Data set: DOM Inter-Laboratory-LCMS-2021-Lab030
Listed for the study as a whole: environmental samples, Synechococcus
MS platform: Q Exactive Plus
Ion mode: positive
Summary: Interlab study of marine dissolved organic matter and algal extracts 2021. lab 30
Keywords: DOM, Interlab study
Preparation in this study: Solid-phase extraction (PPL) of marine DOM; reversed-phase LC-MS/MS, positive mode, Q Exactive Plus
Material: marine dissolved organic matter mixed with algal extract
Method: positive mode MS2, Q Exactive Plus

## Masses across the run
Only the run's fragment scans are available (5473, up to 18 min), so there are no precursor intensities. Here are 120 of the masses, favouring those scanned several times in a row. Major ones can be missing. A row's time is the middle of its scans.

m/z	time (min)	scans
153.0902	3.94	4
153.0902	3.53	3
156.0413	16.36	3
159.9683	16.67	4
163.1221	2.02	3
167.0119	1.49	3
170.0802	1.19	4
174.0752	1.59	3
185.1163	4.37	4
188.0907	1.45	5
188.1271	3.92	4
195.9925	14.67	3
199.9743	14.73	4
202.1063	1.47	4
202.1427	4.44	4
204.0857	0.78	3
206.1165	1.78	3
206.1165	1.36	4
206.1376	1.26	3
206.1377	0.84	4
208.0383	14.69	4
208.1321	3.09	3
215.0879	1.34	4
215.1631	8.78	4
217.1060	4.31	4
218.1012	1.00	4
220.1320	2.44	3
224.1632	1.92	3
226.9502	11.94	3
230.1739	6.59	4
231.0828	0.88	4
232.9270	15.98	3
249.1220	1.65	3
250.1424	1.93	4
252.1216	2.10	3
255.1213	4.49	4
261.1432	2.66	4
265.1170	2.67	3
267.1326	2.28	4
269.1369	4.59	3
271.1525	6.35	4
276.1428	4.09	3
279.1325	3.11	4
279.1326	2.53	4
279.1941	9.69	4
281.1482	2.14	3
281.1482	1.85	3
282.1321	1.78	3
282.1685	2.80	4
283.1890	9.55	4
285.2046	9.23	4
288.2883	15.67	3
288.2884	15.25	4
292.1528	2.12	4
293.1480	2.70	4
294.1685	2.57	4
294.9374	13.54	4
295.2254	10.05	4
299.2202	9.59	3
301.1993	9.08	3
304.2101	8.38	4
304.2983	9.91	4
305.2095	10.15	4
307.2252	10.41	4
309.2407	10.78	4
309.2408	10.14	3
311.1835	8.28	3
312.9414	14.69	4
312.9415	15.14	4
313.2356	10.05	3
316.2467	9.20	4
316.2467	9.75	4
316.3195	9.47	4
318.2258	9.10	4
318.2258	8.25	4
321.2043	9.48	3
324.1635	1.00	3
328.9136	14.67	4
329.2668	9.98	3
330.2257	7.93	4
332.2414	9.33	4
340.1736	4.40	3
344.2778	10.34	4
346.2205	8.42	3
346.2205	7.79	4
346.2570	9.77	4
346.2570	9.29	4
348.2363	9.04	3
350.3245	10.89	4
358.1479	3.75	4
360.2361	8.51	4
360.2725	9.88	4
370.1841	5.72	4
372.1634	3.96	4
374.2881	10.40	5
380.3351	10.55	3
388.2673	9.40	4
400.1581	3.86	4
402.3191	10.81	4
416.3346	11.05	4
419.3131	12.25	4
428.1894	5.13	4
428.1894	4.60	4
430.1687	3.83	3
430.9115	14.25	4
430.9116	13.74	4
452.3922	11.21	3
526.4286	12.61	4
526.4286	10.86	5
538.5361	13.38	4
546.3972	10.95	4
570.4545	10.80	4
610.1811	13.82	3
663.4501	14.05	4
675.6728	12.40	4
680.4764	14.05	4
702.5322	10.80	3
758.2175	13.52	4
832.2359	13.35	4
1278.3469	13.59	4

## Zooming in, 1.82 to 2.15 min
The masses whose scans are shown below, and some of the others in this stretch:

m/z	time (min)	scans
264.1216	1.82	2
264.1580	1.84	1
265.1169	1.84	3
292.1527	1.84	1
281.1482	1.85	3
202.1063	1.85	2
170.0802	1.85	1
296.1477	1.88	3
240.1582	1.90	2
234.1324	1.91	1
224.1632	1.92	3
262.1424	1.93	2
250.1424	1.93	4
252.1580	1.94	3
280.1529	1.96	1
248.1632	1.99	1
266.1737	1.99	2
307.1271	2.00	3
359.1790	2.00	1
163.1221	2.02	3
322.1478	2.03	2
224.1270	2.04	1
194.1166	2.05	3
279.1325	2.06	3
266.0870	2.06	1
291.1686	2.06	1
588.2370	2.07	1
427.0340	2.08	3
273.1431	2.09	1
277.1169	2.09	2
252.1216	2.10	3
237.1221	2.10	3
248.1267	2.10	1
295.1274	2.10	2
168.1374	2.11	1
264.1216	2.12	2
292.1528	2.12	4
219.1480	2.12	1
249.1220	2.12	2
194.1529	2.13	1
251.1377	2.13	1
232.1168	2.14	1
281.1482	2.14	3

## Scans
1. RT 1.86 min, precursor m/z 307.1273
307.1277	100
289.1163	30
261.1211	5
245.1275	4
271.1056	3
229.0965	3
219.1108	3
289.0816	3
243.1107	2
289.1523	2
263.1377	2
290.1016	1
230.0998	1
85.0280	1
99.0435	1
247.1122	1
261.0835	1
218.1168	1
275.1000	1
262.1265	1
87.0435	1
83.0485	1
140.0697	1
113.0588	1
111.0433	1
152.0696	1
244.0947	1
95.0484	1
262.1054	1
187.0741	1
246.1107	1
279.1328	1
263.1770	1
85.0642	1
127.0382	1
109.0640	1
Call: Ion formula C15H19N2O5+; adduct and structure open.

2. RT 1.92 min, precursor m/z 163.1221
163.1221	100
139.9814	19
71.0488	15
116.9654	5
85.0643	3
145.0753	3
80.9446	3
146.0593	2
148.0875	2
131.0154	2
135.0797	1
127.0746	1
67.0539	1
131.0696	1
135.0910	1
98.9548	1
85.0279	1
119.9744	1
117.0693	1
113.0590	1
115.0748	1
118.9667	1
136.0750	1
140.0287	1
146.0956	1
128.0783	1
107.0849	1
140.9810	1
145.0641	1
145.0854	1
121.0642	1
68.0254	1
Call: Best ion formula, uncertain: C10H15N2+. Another ion of the same compound would help confirm this.

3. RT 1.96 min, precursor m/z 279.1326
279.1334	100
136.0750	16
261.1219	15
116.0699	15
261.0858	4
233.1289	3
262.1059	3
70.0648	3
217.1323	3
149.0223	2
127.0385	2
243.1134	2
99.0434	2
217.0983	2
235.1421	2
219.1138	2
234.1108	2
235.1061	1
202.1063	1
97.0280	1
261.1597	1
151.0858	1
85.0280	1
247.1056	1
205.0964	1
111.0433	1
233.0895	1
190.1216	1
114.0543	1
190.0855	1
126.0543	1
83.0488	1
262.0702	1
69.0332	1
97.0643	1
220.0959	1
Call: Peaks explained: 261.1219 C14H17N2O3+, 136.0750 C8H10NO+, 116.0699 C5H10NO2+. Ion formula C14H19N2O4+; adduct and structure open.

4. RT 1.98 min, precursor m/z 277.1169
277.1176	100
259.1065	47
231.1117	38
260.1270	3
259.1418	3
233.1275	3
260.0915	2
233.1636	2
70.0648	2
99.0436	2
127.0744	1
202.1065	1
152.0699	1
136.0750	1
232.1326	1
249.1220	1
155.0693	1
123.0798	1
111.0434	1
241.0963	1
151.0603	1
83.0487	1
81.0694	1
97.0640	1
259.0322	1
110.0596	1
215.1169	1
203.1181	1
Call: Assigned ions: 259.1065 C14H15N2O3+, 233.1275 C13H17N2O2+, 231.1117 C13H15N2O2+. Ion formula C14H17N2O4+; adduct and structure open.

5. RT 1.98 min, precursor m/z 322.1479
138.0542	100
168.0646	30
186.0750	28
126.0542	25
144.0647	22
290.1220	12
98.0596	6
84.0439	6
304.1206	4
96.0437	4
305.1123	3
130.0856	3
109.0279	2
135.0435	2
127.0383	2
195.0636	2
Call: Fragments: 186.0750 C8H12NO4+, 168.0646 C8H10NO3+, 138.0542 C7H8NO2+, 126.0542 C6H8NO2+. Likely formula C13H23NO8 ([M+H]+, ion C13H24NO8+). Likely class: Organooxygen compounds.

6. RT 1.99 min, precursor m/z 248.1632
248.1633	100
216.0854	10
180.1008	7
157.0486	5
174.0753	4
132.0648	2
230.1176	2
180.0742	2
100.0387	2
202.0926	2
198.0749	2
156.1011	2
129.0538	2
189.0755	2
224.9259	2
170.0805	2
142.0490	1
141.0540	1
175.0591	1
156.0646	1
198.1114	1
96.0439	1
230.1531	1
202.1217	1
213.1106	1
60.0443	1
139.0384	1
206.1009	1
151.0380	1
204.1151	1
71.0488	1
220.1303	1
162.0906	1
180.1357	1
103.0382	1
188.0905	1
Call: Losses from the precursor: H2O to 230.1531, C2H6O to 202.1217, C5H8 to 180.1008. Best ion formula, uncertain: C15H22NO2+. Another ion of the same compound would help confirm this.

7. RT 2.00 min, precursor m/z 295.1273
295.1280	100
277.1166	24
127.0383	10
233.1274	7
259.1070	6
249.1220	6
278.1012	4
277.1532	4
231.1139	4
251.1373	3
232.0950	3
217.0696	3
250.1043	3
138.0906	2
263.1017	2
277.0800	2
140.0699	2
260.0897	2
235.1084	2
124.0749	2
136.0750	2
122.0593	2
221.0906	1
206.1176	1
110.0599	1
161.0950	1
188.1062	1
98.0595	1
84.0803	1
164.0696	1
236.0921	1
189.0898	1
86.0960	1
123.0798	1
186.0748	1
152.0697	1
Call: Fragments: 278.1012 C14H16NO5+, 277.1166 C14H17N2O4+, 259.1070 C14H15N2O3+, 249.1220 C13H17N2O3+, 233.1274 C13H17N2O2+, 127.0383 C6H7O3+. Ion formula C14H19N2O5+; adduct and structure open.

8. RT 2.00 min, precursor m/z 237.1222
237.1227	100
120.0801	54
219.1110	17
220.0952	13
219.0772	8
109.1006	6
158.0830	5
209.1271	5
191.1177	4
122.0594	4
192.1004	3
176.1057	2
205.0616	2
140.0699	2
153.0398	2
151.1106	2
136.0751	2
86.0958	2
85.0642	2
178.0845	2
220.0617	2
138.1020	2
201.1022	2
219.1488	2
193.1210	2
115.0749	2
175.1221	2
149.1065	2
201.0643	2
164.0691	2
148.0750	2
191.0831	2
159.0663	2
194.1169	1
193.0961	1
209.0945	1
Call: Fragment formulas: 220.0952 C12H14NO3+, 219.1110 C12H15N2O2+, 120.0801 C8H10N+. Likely formula C12H16N2O3 ([M+H]+, ion C12H17N2O3+).

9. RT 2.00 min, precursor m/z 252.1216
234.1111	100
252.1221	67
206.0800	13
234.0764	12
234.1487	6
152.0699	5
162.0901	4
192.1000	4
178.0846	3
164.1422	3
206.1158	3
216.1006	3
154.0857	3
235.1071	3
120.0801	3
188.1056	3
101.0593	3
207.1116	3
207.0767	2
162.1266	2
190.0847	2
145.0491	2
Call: Fragments: 234.1111 C13H16NO3+, 206.0800 C11H12NO3+, 162.0901 C10H12NO+, 152.0699 C8H10NO2+. Likely formula C13H17NO4 ([M+H]+, ion C13H18NO4+).

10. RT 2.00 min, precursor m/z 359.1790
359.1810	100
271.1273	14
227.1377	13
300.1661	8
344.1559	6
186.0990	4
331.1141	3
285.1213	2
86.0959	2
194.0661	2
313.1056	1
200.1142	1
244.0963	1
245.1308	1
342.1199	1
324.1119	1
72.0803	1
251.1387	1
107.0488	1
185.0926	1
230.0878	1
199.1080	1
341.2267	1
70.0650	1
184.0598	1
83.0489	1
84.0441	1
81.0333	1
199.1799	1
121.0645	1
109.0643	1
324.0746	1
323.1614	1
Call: Losses from the precursor: C5H8O4 to 227.1377. Fragments with one fitting formula: 107.0488 C7H7O+, 86.0959 C5H12N+, 83.0489 C5H7O+, 72.0803 C4H10N+, 70.0650 C4H8N+. Candidate ion formulas, none certain: C16H27N2O7+ 0.23.

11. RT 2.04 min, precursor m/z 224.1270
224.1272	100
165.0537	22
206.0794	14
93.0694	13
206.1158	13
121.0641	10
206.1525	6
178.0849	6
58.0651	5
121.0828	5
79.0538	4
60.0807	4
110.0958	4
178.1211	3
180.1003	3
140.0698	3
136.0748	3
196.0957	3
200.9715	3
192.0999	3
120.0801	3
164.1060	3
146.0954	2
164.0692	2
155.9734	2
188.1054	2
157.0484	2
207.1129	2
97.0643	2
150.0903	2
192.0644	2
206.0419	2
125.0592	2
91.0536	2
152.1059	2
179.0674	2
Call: Assigned ions: 206.1158 C12H16NO2+, 178.0849 C10H12NO2+, 165.0537 C9H9O3+, 121.0641 C8H9O+, 93.0694 C7H9+, 58.0651 C3H8N+. Ion formula C12H18NO3+; adduct and structure open.

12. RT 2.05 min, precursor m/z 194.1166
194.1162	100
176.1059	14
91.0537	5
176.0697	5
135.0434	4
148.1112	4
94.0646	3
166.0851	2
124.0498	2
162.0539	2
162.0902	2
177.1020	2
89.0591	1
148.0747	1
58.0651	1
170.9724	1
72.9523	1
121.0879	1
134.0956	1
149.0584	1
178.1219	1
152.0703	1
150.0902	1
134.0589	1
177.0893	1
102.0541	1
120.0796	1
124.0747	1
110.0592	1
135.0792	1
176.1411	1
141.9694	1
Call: Fragment formulas: 176.1059 C11H14NO+, 148.1112 C10H14N+, 135.0434 C8H7O2+, 91.0537 C7H7+. Ion formula C11H16NO2+; adduct and structure open.

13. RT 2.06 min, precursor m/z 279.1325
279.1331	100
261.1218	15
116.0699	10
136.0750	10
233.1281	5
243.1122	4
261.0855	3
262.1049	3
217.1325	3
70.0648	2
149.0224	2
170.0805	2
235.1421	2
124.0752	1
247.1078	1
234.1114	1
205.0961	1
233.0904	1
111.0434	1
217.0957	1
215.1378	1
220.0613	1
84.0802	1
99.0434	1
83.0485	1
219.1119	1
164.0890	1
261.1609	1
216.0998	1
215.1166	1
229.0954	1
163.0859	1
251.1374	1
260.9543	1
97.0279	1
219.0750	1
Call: Fragment formulas: 261.1218 C14H17N2O3+, 136.0750 C8H10NO+, 116.0699 C5H10NO2+. Ion formula C14H19N2O4+; adduct and structure open.

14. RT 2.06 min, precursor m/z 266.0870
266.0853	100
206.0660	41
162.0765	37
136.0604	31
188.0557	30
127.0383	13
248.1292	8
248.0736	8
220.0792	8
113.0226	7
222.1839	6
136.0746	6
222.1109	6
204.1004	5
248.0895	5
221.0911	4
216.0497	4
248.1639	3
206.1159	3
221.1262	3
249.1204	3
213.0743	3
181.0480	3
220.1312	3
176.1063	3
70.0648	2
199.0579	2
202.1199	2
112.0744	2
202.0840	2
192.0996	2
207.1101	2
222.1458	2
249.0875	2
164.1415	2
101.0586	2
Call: Losses from the precursor: C2H4O2 to 206.0660. Fragments with one fitting formula: 162.0765 C7H8N5+, 136.0746 C8H10NO+, 127.0383 C6H7O3+, 113.0226 C5H5O3+, 70.0648 C4H8N+.

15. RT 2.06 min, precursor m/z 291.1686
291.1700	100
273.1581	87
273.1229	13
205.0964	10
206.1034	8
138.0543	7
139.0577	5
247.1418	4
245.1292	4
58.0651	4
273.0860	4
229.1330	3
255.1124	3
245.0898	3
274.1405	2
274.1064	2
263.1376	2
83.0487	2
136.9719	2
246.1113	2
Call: Losses from the precursor: H2O to 273.1581. Fragments: 273.1581 C16H21N2O2+, 205.0964 C11H13N2O2+. Likely formula C16H22N2O3 ([M+H]+, ion C16H23N2O3+).

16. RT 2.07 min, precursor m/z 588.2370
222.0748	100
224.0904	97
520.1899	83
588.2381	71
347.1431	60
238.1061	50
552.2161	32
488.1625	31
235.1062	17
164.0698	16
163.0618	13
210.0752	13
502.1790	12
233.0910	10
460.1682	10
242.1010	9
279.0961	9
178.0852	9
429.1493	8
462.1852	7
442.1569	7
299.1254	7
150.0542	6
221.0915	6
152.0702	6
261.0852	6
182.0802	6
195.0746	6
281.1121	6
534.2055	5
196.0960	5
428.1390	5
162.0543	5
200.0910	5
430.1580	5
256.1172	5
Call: Losses from the precursor: 2 H2O to 552.2161. Fragments with one fitting formula: 152.0702 C8H10NO2+. Candidate ion formulas, none certain: C25H38N3O13+ 0.20.

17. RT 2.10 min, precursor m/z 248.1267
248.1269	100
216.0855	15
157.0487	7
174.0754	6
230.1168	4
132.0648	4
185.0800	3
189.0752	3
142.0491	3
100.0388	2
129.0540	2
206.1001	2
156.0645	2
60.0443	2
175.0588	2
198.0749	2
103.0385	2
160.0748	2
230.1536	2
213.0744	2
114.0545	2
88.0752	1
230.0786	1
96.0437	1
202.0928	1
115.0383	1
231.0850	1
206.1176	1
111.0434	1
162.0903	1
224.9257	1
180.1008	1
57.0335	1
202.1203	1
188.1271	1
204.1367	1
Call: Losses from the precursor: H2O to 230.1168. Peaks explained: 230.1168 C14H16NO2+, 132.0648 C5H10NO3+. Best ion formula, uncertain: C14H18NO3+.

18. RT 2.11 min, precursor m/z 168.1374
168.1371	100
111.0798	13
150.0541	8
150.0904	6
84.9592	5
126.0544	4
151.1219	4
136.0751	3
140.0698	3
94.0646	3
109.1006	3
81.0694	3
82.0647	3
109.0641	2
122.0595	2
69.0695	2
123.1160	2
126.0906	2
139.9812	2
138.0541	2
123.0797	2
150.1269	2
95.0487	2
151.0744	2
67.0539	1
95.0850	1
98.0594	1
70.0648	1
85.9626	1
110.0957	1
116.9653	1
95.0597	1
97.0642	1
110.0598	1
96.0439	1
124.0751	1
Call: Losses from the precursor: C3H6 to 126.0906, CH3NO to 123.1160, C2H7N to 123.0797, C3H9N to 109.0641. Peaks explained: 111.0798 C7H11O+, 109.1006 C8H13+, 94.0646 C6H8N+. Likely formula C10H17NO ([M+H]+, ion C10H18NO+).
Candidates for C10H19NO2 [M+H-H2O]+, with the chance of each:
16% Atagabalin, CC1CC(CN)(CC(=O)O)CC1C
84% other

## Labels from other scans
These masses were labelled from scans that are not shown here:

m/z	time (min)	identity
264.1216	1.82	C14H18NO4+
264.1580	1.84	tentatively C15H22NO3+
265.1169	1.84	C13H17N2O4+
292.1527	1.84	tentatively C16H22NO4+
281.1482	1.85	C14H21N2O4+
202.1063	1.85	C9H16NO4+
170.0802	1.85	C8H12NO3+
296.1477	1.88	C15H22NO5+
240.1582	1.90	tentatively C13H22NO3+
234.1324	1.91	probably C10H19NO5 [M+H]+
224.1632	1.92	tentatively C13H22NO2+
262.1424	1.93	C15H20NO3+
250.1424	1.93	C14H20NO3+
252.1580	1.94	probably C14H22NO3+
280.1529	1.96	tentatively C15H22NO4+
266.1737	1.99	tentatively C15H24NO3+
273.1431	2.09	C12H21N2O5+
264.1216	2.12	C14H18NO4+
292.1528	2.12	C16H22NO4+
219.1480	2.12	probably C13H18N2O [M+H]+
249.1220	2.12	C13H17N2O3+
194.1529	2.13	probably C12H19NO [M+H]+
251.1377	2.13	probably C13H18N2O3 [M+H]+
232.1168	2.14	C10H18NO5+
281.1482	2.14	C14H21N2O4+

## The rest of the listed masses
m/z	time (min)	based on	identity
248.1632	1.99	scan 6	tentatively C15H22NO2+
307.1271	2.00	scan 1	C15H19N2O5+
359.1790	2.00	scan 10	no label
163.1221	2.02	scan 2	tentatively C10H15N2+
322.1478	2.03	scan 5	probably C13H23NO8 [M+H]+
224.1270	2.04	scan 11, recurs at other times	C12H18NO3+ (perhaps background, or a peak's tail)
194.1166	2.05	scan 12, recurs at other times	C11H16NO2+ (perhaps background, or a peak's tail)
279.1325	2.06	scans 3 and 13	C14H19N2O4+
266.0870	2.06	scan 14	no label
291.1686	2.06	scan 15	probably C16H22N2O3 [M+H]+
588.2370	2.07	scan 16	no label
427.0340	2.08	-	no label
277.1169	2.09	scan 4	C14H17N2O4+
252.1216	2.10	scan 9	probably C13H17NO4 [M+H]+
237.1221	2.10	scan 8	probably C12H16N2O3 [M+H]+
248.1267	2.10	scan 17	tentatively C14H18NO3+
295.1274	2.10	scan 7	C14H19N2O5+
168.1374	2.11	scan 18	probably C10H17NO [M+H]+